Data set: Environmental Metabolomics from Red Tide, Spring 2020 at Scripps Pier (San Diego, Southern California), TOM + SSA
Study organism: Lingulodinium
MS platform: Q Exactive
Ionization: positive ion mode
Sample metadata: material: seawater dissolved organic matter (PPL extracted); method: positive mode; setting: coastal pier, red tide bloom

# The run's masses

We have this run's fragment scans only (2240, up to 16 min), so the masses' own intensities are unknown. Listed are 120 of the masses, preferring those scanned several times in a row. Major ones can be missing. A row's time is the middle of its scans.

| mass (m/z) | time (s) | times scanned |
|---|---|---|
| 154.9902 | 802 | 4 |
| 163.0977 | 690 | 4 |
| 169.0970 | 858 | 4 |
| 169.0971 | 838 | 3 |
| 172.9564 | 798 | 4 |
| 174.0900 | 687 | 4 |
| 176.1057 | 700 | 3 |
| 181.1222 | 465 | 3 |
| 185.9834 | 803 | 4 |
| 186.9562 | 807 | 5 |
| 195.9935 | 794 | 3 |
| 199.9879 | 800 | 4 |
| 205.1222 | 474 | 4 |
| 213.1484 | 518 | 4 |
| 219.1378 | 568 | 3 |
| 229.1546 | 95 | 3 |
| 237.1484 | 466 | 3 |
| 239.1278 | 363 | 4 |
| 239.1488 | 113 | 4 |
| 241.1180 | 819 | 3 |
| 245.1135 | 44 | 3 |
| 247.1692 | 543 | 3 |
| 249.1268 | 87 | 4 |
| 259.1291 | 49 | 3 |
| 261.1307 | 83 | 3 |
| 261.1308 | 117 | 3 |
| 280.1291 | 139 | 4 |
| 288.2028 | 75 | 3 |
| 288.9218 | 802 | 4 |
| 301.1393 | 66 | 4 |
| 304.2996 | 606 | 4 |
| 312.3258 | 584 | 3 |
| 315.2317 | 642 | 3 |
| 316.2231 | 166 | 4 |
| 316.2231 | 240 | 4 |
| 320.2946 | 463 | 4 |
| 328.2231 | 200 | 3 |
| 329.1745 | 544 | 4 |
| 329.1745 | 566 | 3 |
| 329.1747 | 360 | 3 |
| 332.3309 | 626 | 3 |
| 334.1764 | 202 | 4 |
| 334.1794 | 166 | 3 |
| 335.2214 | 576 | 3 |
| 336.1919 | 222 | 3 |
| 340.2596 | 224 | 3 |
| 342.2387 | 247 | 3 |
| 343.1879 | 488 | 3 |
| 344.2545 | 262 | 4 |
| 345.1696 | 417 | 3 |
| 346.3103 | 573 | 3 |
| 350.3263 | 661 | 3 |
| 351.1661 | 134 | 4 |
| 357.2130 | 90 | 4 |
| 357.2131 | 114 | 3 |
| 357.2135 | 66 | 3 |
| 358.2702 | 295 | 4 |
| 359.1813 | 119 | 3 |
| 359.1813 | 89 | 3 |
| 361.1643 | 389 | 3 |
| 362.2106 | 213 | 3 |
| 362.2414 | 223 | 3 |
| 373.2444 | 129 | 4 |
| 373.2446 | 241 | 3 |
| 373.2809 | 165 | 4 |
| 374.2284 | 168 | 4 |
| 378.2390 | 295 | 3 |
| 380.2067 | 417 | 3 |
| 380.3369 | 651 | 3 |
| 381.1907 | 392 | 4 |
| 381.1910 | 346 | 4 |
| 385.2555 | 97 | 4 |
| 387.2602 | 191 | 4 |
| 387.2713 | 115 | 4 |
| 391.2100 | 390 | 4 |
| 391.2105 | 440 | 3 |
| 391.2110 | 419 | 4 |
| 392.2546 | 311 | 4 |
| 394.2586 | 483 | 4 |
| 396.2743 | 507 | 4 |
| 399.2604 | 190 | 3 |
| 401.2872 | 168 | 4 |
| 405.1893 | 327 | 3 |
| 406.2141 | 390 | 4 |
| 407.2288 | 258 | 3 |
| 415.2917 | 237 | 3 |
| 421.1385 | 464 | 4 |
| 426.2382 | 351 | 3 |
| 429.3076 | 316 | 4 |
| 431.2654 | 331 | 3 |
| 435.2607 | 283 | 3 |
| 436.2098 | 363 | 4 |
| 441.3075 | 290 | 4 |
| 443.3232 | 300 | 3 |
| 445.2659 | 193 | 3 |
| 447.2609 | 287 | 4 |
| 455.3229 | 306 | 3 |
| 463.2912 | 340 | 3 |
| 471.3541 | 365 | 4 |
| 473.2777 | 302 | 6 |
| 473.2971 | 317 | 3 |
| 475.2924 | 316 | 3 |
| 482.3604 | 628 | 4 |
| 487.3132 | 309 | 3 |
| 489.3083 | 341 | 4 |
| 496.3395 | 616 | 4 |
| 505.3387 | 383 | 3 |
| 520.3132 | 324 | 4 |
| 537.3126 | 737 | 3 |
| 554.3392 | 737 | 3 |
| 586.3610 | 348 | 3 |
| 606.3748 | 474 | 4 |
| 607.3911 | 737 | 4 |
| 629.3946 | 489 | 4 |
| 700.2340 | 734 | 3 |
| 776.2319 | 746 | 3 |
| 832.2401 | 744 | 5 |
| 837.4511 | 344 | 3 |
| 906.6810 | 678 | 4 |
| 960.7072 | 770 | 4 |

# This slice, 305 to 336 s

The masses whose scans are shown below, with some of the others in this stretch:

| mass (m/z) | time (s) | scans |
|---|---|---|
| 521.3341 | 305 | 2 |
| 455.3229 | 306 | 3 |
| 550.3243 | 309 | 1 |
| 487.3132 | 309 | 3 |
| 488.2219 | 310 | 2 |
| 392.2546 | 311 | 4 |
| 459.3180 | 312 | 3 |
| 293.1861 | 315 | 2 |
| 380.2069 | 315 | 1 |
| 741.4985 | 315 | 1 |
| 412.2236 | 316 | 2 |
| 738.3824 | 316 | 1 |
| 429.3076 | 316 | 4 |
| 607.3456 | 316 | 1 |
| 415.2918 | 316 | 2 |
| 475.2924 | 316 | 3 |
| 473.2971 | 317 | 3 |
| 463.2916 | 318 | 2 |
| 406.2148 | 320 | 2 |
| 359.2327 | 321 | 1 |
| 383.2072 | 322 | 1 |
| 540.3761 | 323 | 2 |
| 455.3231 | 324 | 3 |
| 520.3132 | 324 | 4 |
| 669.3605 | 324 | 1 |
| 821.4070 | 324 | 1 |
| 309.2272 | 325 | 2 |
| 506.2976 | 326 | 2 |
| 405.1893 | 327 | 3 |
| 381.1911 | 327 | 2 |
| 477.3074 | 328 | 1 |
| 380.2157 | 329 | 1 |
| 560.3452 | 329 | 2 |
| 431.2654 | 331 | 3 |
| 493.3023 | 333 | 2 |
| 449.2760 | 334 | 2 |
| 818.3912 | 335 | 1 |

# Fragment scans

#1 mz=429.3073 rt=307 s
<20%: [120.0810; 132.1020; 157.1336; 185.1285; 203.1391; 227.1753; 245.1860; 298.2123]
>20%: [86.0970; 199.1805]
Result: Likely formula C21H40N4O5 ([M+H]+, ion C21H41N4O5+). Class: Polypeptides.
Fragment ions: m/z 86.0970 C5H12N+; m/z 132.1020 C6H14NO2+; m/z 157.1336 C8H17N2O+; m/z 185.1285 C9H17N2O2+; m/z 199.1805 C11H23N2O+; m/z 203.1391 C9H19N2O3+; m/z 227.1753 C12H23N2O2+; m/z 245.1860 C12H25N2O3+; m/z 298.2123 C15H28N3O3+

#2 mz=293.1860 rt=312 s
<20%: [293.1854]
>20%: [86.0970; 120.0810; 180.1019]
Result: Likely formula C16H24N2O3 ([M+H]+, ion C16H25N2O3+). Class: Carboxylic acids and derivatives.
Structure candidates for C16H24N2O3 [M+H]+, most likely first: 53% COC(=O)C(Cc1ccccc1)NC(=O)C(N)CC(C)C; 47% something else
Fragment ions: m/z 86.0970 C5H12N+; m/z 180.1019 C10H14NO2+; m/z 293.1854 C16H25N2O3+ (precursor)

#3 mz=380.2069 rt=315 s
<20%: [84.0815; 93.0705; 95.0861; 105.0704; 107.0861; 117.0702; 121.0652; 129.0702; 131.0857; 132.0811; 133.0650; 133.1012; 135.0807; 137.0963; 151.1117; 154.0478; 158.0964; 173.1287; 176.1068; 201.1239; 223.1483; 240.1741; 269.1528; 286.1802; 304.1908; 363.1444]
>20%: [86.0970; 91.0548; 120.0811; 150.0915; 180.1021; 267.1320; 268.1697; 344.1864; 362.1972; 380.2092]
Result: Likely formula C20H29NO6 ([M+H]+, ion C20H30NO6+).
Fragment ions: m/z 84.0815 C5H10N+; m/z 86.0970 C5H12N+; m/z 91.0548 C7H7+; m/z 93.0705 C7H9+; m/z 95.0861 C7H11+; m/z 105.0704 C8H9+; m/z 107.0861 C8H11+; m/z 117.0702 C9H9+; m/z 121.0652 C8H9O+; m/z 129.0702 C10H9+; m/z 131.0857 C10H11+; m/z 132.0811 C9H10N+; m/z 133.0650 C9H9O+; m/z 133.1012 C10H13+; m/z 135.0807 C9H11O+; m/z 137.0963 C9H13O+; m/z 150.0915 C9H12NO+; m/z 151.1117 C10H15O+; m/z 158.0964 C11H12N+; m/z 176.1068 C11H14NO+; m/z 180.1021 C10H14NO2+; m/z 223.1483 C17H19+; m/z 268.1697 C18H22NO+; m/z 286.1802 C18H24NO2+ (loss of C2H6O4); m/z 304.1908 C18H26NO3+ (loss of C2H4O3); m/z 344.1864 C20H26NO4+ (loss of 2 H2O); m/z 362.1972 C20H28NO5+ (loss of H2O); m/z 380.2092 C20H30NO6+ (precursor)

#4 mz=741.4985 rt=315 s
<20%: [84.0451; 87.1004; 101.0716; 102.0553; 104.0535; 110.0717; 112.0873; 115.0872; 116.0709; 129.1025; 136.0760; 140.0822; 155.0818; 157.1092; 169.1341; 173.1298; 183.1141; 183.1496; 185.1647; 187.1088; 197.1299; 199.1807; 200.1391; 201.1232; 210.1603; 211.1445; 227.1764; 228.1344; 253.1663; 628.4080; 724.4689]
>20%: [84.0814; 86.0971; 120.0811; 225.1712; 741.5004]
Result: Low-mass fragments fit 157.1092 C6H13N4O+, 155.0818 C7H11N2O2+, 140.0822 C6H10N3O+, 136.0760 C8H10NO+, 116.0709 C5H10NO2+, 112.0873 C5H10N3+, 110.0717 C5H8N3+, 102.0553 C4H8NO2+, 101.0716 C4H9N2O+, 86.0971 C5H12N+, 84.0814 C5H10N+, 84.0451 C4H6NO+. Ranked ion formulas (unconfirmed): C38H69N4O10+, score 0.21; C42H69N4O5S+, score 0.10. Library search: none.

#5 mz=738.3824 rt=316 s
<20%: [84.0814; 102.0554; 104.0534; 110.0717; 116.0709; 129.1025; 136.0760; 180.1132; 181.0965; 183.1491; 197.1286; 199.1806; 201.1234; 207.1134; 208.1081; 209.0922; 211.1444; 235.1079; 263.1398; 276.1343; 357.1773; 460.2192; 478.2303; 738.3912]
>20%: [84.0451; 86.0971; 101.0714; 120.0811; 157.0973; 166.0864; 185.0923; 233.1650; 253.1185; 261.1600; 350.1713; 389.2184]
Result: Low-mass fragments fit 157.0973 C7H13N2O2+, 136.0760 C8H10NO+, 116.0709 C5H10NO2+, 110.0717 C5H8N3+, 102.0554 C4H8NO2+, 101.0714 C4H9N2O+, 86.0971 C5H12N+, 84.0814 C5H10N+, 84.0451 C4H6NO+. No formula scored well. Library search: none.

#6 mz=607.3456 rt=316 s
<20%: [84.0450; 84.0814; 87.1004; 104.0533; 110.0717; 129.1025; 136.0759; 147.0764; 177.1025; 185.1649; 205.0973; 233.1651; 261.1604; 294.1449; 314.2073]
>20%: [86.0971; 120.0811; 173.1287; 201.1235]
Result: Low-mass fragments fit 173.1287 C8H17N2O2+, 110.0717 C5H8N3+, 86.0971 C5H12N+, 84.0814 C5H10N+, 84.0450 C4H6NO+. No formula scored well. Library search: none.

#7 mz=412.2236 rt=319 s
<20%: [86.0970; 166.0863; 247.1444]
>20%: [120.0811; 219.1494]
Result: Likely formula C23H29N3O4 ([M+H]+, ion C23H30N3O4+).
Structure candidates for C23H29N3O4 [M+H]+, most likely first: 22% Val-Phe-Phe, CC(C)C(N)C(=O)NC(Cc1ccccc1)C(=O)NC(Cc1ccccc1)C(=O)O; 7% Phe-Val-Phe, CC(C)C(NC(=O)C(N)Cc1ccccc1)C(=O)NC(Cc1ccccc1)C(=O)O; 71% something else
Fragment ions: m/z 86.0970 C5H12N+; m/z 166.0863 C9H12NO2+; m/z 219.1494 C13H19N2O+; m/z 247.1444 C14H19N2O2+

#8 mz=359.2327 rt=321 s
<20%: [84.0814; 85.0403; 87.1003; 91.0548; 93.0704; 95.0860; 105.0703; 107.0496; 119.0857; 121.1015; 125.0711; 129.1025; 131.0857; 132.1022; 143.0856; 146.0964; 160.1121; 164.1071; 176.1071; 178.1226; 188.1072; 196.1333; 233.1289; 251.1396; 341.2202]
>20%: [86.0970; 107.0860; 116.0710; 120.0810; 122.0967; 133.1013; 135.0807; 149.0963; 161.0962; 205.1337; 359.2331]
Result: Likely formula C21H30N2O3 ([M+H]+, ion C21H31N2O3+).
Fragment ions: m/z 84.0814 C5H10N+; m/z 85.0403 C3H5N2O+; m/z 86.0970 C5H12N+; m/z 91.0548 C7H7+; m/z 93.0704 C7H9+; m/z 95.0860 C7H11+; m/z 105.0703 C8H9+; m/z 107.0496 C7H7O+; m/z 107.0860 C8H11+; m/z 116.0710 C5H10NO2+; m/z 119.0857 C9H11+; m/z 121.1015 C9H13+; m/z 122.0967 C8H12N+; m/z 125.0711 C6H9N2O+; m/z 131.0857 C10H11+; m/z 132.1022 C6H14NO2+; m/z 133.1013 C10H13+; m/z 135.0807 C9H11O+; m/z 143.0856 C11H11+; m/z 146.0964 C10H12N+; m/z 149.0963 C10H13O+; m/z 160.1121 C11H14N+; m/z 161.0962 C11H13O+; m/z 164.1071 C10H14NO+; m/z 176.1071 C11H14NO+; m/z 178.1226 C11H16NO+; m/z 188.1072 C12H14NO+; m/z 196.1333 C11H18NO2+; m/z 205.1337 C12H17N2O+; m/z 233.1289 C13H17N2O2+; m/z 251.1396 C13H19N2O3+; m/z 359.2331 C21H31N2O3+ (precursor)

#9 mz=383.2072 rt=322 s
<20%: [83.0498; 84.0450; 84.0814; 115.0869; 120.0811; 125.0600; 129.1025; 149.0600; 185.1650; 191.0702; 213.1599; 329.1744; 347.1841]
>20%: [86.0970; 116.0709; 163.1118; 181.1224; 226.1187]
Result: Ranked ion formulas (unconfirmed): C21H27N4O3+, score 0.82. The first would be C21H26N4O3 as [M+H]+. If C21H27N4O3+: assigned ions: 226.1187 C10H16N3O3+, 213.1599 C11H21N2O2+, 191.0702 C11H11O3+, 185.1650 C10H21N2O+, 181.1224 C11H17O2+, 163.1118 C11H15O+, 149.0600 C9H9O2+, 125.0600 C7H9O2+, 116.0709 C5H10NO2+, 115.0869 C5H11N2O+, 86.0970 C5H12N+, 84.0814 C5H10N+, 84.0450 C4H6NO+, 83.0498 C5H7O+. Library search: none.

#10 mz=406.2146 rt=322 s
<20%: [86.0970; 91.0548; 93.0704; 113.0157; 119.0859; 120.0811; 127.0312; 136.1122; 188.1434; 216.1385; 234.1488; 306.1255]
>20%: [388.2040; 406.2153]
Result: Likely formula C23H32ClNO3 ([M+H]+, ion C23H33ClNO3+).
Structure candidates for C23H32ClNO3 [M+H]+, most likely first: 19% halichlorine, CC1C=CC(O)C=C(Cl)CCOC(=O)C2=CCC3CCCC4(CCCC14)N3C2; 81% something else
Fragment ions: m/z 86.0970 C5H12N+; m/z 91.0548 C7H7+; m/z 93.0704 C7H9+; m/z 113.0157 C6H6Cl+; m/z 119.0859 C9H11+; m/z 127.0312 C7H8Cl+; m/z 136.1122 C9H14N+; m/z 188.1434 C13H18N+; m/z 216.1385 C14H18NO+; m/z 234.1488 C14H20NO2+; m/z 306.1255 C17H21ClNO2+; m/z 388.2040 C23H31ClNO2+ (loss of H2O); m/z 406.2153 C23H33ClNO3+ (precursor)

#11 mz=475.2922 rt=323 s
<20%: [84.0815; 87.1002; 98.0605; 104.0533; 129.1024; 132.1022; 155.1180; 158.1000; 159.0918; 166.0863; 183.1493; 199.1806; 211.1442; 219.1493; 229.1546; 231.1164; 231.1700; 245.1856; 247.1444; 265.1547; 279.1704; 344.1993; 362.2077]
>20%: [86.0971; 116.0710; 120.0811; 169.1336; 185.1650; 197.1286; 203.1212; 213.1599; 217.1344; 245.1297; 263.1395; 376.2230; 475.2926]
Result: Likely formula C25H38N4O5 ([M+H]+, ion C25H39N4O5+). Class: Polypeptides.
Fragment ions: m/z 84.0815 C5H10N+; m/z 86.0971 C5H12N+; m/z 98.0605 C5H8NO+; m/z 116.0710 C5H10NO2+; m/z 132.1022 C6H14NO2+; m/z 155.1180 C8H15N2O+; m/z 159.0918 C10H11N2+; m/z 166.0863 C9H12NO2+; m/z 169.1336 C9H17N2O+; m/z 183.1493 C10H19N2O+; m/z 185.1650 C10H21N2O+; m/z 197.1286 C10H17N2O2+; m/z 199.1806 C11H23N2O+; m/z 211.1442 C11H19N2O2+; m/z 213.1599 C11H21N2O2+; m/z 217.1344 C13H17N2O+; m/z 219.1493 C13H19N2O+; m/z 229.1546 C11H21N2O3+; m/z 231.1164 C18H15+; m/z 231.1700 C11H23N2O3+; m/z 245.1297 C14H17N2O2+; m/z 245.1856 C12H25N2O3+; m/z 247.1444 C14H19N2O2+; m/z 263.1395 C14H19N2O3+; m/z 265.1547 C14H21N2O3+; m/z 279.1704 C15H23N2O3+; m/z 362.2077 C19H28N3O4+; m/z 376.2230 C20H30N3O4+ (loss of C5H9NO); m/z 475.2926 C25H39N4O5+ (precursor)

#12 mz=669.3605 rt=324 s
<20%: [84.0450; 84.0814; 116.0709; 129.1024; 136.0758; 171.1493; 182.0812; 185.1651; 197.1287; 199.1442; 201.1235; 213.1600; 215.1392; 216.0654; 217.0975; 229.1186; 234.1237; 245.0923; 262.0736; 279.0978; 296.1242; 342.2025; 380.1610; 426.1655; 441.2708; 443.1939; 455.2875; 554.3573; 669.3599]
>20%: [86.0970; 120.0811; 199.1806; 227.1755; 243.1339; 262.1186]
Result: Likely formula C34H48N6O8 ([M+H]+, ion C34H49N6O8+).
Fragment ions: m/z 84.0450 C4H6NO+; m/z 84.0814 C5H10N+; m/z 86.0970 C5H12N+; m/z 116.0709 C5H10NO2+; m/z 136.0758 C8H10NO+; m/z 171.1493 C9H19N2O+; m/z 182.0812 C9H12NO3+; m/z 185.1651 C10H21N2O+; m/z 197.1287 C10H17N2O2+; m/z 199.1442 C10H19N2O2+; m/z 199.1806 C11H23N2O+; m/z 201.1235 C9H17N2O3+; m/z 213.1600 C11H21N2O2+; m/z 215.1392 C10H19N2O3+; m/z 216.0654 C12H10NO3+; m/z 217.0975 C12H13N2O2+; m/z 227.1755 C12H23N2O2+; m/z 229.1186 C10H17N2O4+; m/z 234.1237 C12H16N3O2+; m/z 243.1339 C11H19N2O4+; m/z 245.0923 C13H13N2O3+; m/z 262.0736 C14H8N5O+; m/z 262.1186 C13H16N3O3+; m/z 279.0978 C13H15N2O5+; m/z 296.1242 C13H18N3O5+; m/z 342.2025 C16H28N3O5+; m/z 380.1610 C21H22N3O4+; m/z 441.2708 C21H37N4O6+; m/z 443.1939 C22H27N4O6+; m/z 455.2875 C22H39N4O6+; m/z 669.3599 C34H49N6O8+ (precursor)

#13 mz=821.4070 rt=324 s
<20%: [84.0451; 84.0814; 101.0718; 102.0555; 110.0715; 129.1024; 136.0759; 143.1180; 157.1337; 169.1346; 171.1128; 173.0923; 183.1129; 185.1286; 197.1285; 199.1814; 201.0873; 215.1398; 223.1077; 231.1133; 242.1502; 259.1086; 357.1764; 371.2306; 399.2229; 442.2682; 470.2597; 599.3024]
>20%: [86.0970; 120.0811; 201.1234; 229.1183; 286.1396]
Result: Low-mass fragments fit 173.0923 C7H13N2O3+, 171.1128 C8H15N2O2+, 157.1337 C8H17N2O+, 143.1180 C7H15N2O+, 136.0759 C8H10NO+, 110.0715 C5H8N3+, 102.0555 C4H8NO2+, 86.0970 C5H12N+, 84.0814 C5H10N+. No formula scored well. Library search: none.

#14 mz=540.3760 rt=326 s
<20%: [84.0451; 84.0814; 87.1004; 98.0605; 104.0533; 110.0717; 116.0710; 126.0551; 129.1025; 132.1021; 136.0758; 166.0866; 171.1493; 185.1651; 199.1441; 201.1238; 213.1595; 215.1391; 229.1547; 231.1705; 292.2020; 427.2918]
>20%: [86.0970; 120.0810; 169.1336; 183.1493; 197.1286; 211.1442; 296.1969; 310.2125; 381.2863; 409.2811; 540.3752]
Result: Likely formula C27H49N5O6 ([M+H]+, ion C27H50N5O6+). Class: Polypeptides.
Fragment ions: m/z 84.0451 C4H6NO+; m/z 84.0814 C5H10N+; m/z 86.0970 C5H12N+; m/z 98.0605 C5H8NO+; m/z 110.0717 C5H8N3+; m/z 116.0710 C5H10NO2+; m/z 126.0551 C6H8NO2+; m/z 132.1021 C6H14NO2+; m/z 136.0758 C8H10NO+; m/z 166.0866 C9H12NO2+; m/z 169.1336 C9H17N2O+; m/z 171.1493 C9H19N2O+; m/z 183.1493 C10H19N2O+; m/z 185.1651 C10H21N2O+; m/z 197.1286 C10H17N2O2+; m/z 199.1441 C10H19N2O2+; m/z 201.1238 C9H17N2O3+; m/z 211.1442 C11H19N2O2+; m/z 213.1595 C11H21N2O2+; m/z 215.1391 C10H19N2O3+; m/z 229.1547 C11H21N2O3+; m/z 231.1705 C11H23N2O3+; m/z 292.2020 C16H26N3O2+; m/z 296.1969 C15H26N3O3+; m/z 310.2125 C16H28N3O3+; m/z 381.2863 C20H37N4O3+; m/z 409.2811 C21H37N4O4+; m/z 427.2918 C21H39N4O5+; m/z 540.3752 C27H50N5O6+ (precursor)

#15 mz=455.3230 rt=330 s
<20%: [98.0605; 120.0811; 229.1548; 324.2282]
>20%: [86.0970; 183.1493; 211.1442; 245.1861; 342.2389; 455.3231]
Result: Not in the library, but it fragments like diprotin A (CCC(C)C(N)C(=O)N1CCCC1C(=O)NC(C(=O)O)C(C)CC) offset by +113.0841 = +C6H11NO. Formula C23H42N4O5, [M+H]+. Suggests a leucine or isoleucine residue added. The link is tentative.
Fragment ions: m/z 86.0970 C5H12N+; m/z 98.0605 C5H8NO+; m/z 183.1493 C10H19N2O+; m/z 211.1442 C11H19N2O2+; m/z 229.1548 C11H21N2O3+; m/z 245.1861 C12H25N2O3+; m/z 324.2282 C17H30N3O3+; m/z 342.2389 C17H32N3O4+; m/z 455.3231 C23H43N4O5+ (precursor)

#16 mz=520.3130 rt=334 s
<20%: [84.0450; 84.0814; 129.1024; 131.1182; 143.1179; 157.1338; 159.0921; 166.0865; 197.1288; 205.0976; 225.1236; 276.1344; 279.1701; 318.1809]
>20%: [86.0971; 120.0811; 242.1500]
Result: Tentative composition C26H42N5O6+. Another ion of the same compound would help confirm this.
Fragment ions: m/z 84.0450 C4H6NO+; m/z 84.0814 C5H10N+; m/z 86.0971 C5H12N+; m/z 131.1182 C6H15N2O+; m/z 143.1179 C7H15N2O+; m/z 157.1338 C8H17N2O+; m/z 159.0921 C10H11N2+; m/z 166.0865 C9H12NO2+; m/z 197.1288 C10H17N2O2+; m/z 205.0976 C11H13N2O2+; m/z 225.1236 C11H17N2O3+; m/z 242.1500 C11H20N3O3+; m/z 276.1344 C14H18N3O3+; m/z 279.1701 C15H23N2O3+; m/z 318.1809 C17H24N3O3+

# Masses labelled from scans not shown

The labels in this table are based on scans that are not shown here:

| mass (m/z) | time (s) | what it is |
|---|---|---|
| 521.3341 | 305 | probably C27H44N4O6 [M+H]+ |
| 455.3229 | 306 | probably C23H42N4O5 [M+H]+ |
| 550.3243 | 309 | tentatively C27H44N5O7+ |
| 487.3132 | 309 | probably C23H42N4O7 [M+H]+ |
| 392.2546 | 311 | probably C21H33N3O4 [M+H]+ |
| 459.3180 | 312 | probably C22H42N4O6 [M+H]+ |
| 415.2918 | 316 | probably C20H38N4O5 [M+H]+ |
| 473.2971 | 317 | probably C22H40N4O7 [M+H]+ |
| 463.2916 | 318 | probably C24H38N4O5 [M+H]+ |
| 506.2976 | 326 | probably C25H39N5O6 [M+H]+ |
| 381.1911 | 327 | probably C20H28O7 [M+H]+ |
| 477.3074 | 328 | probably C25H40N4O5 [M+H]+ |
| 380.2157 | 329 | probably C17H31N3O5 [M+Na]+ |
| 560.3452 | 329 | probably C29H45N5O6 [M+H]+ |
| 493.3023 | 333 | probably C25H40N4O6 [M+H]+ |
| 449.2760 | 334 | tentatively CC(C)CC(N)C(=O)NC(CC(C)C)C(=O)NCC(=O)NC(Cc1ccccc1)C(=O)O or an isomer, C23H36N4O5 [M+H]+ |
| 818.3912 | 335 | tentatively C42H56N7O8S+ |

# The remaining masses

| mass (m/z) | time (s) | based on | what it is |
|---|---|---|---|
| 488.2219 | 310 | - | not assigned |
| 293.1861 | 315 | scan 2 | probably C16H24N2O3 [M+H]+ |
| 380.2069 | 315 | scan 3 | probably C20H29NO6 [M+H]+ |
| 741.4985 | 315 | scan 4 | not assigned |
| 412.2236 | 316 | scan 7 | probably C23H29N3O4 [M+H]+ |
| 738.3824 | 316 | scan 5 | not assigned |
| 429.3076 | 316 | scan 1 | probably C21H40N4O5 [M+H]+ |
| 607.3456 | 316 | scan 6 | not assigned |
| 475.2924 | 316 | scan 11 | probably C25H38N4O5 [M+H]+ |
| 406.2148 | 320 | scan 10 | probably C23H32ClNO3 [M+H]+ |
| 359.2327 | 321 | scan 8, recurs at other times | probably C21H30N2O3 [M+H]+ (perhaps background, or a peak's tail) |
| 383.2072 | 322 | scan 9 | not assigned |
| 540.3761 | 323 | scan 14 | probably C27H49N5O6 [M+H]+ |
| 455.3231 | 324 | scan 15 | probably C23H42N4O5 [M+H]+ |
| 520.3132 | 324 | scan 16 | tentatively C26H42N5O6+ |
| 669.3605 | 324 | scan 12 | probably C34H48N6O8 [M+H]+ |
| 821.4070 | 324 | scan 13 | not assigned |
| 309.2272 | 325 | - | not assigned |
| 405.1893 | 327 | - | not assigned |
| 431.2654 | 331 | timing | probably [M+H-H2O]+ of the molecule that gives 449.2760 (C23H36N4O5) |

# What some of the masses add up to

- At 334 s, 2 masses probably come from one molecule, tentatively CC(C)CC(N)C(=O)NC(CC(C)C)C(=O)NCC(=O)NC(Cc1ccccc1)C(=O)O or an isomer (C23H36N4O5): 449.2760 [M+H]+ and 431.2654 [M+H-H2O]+.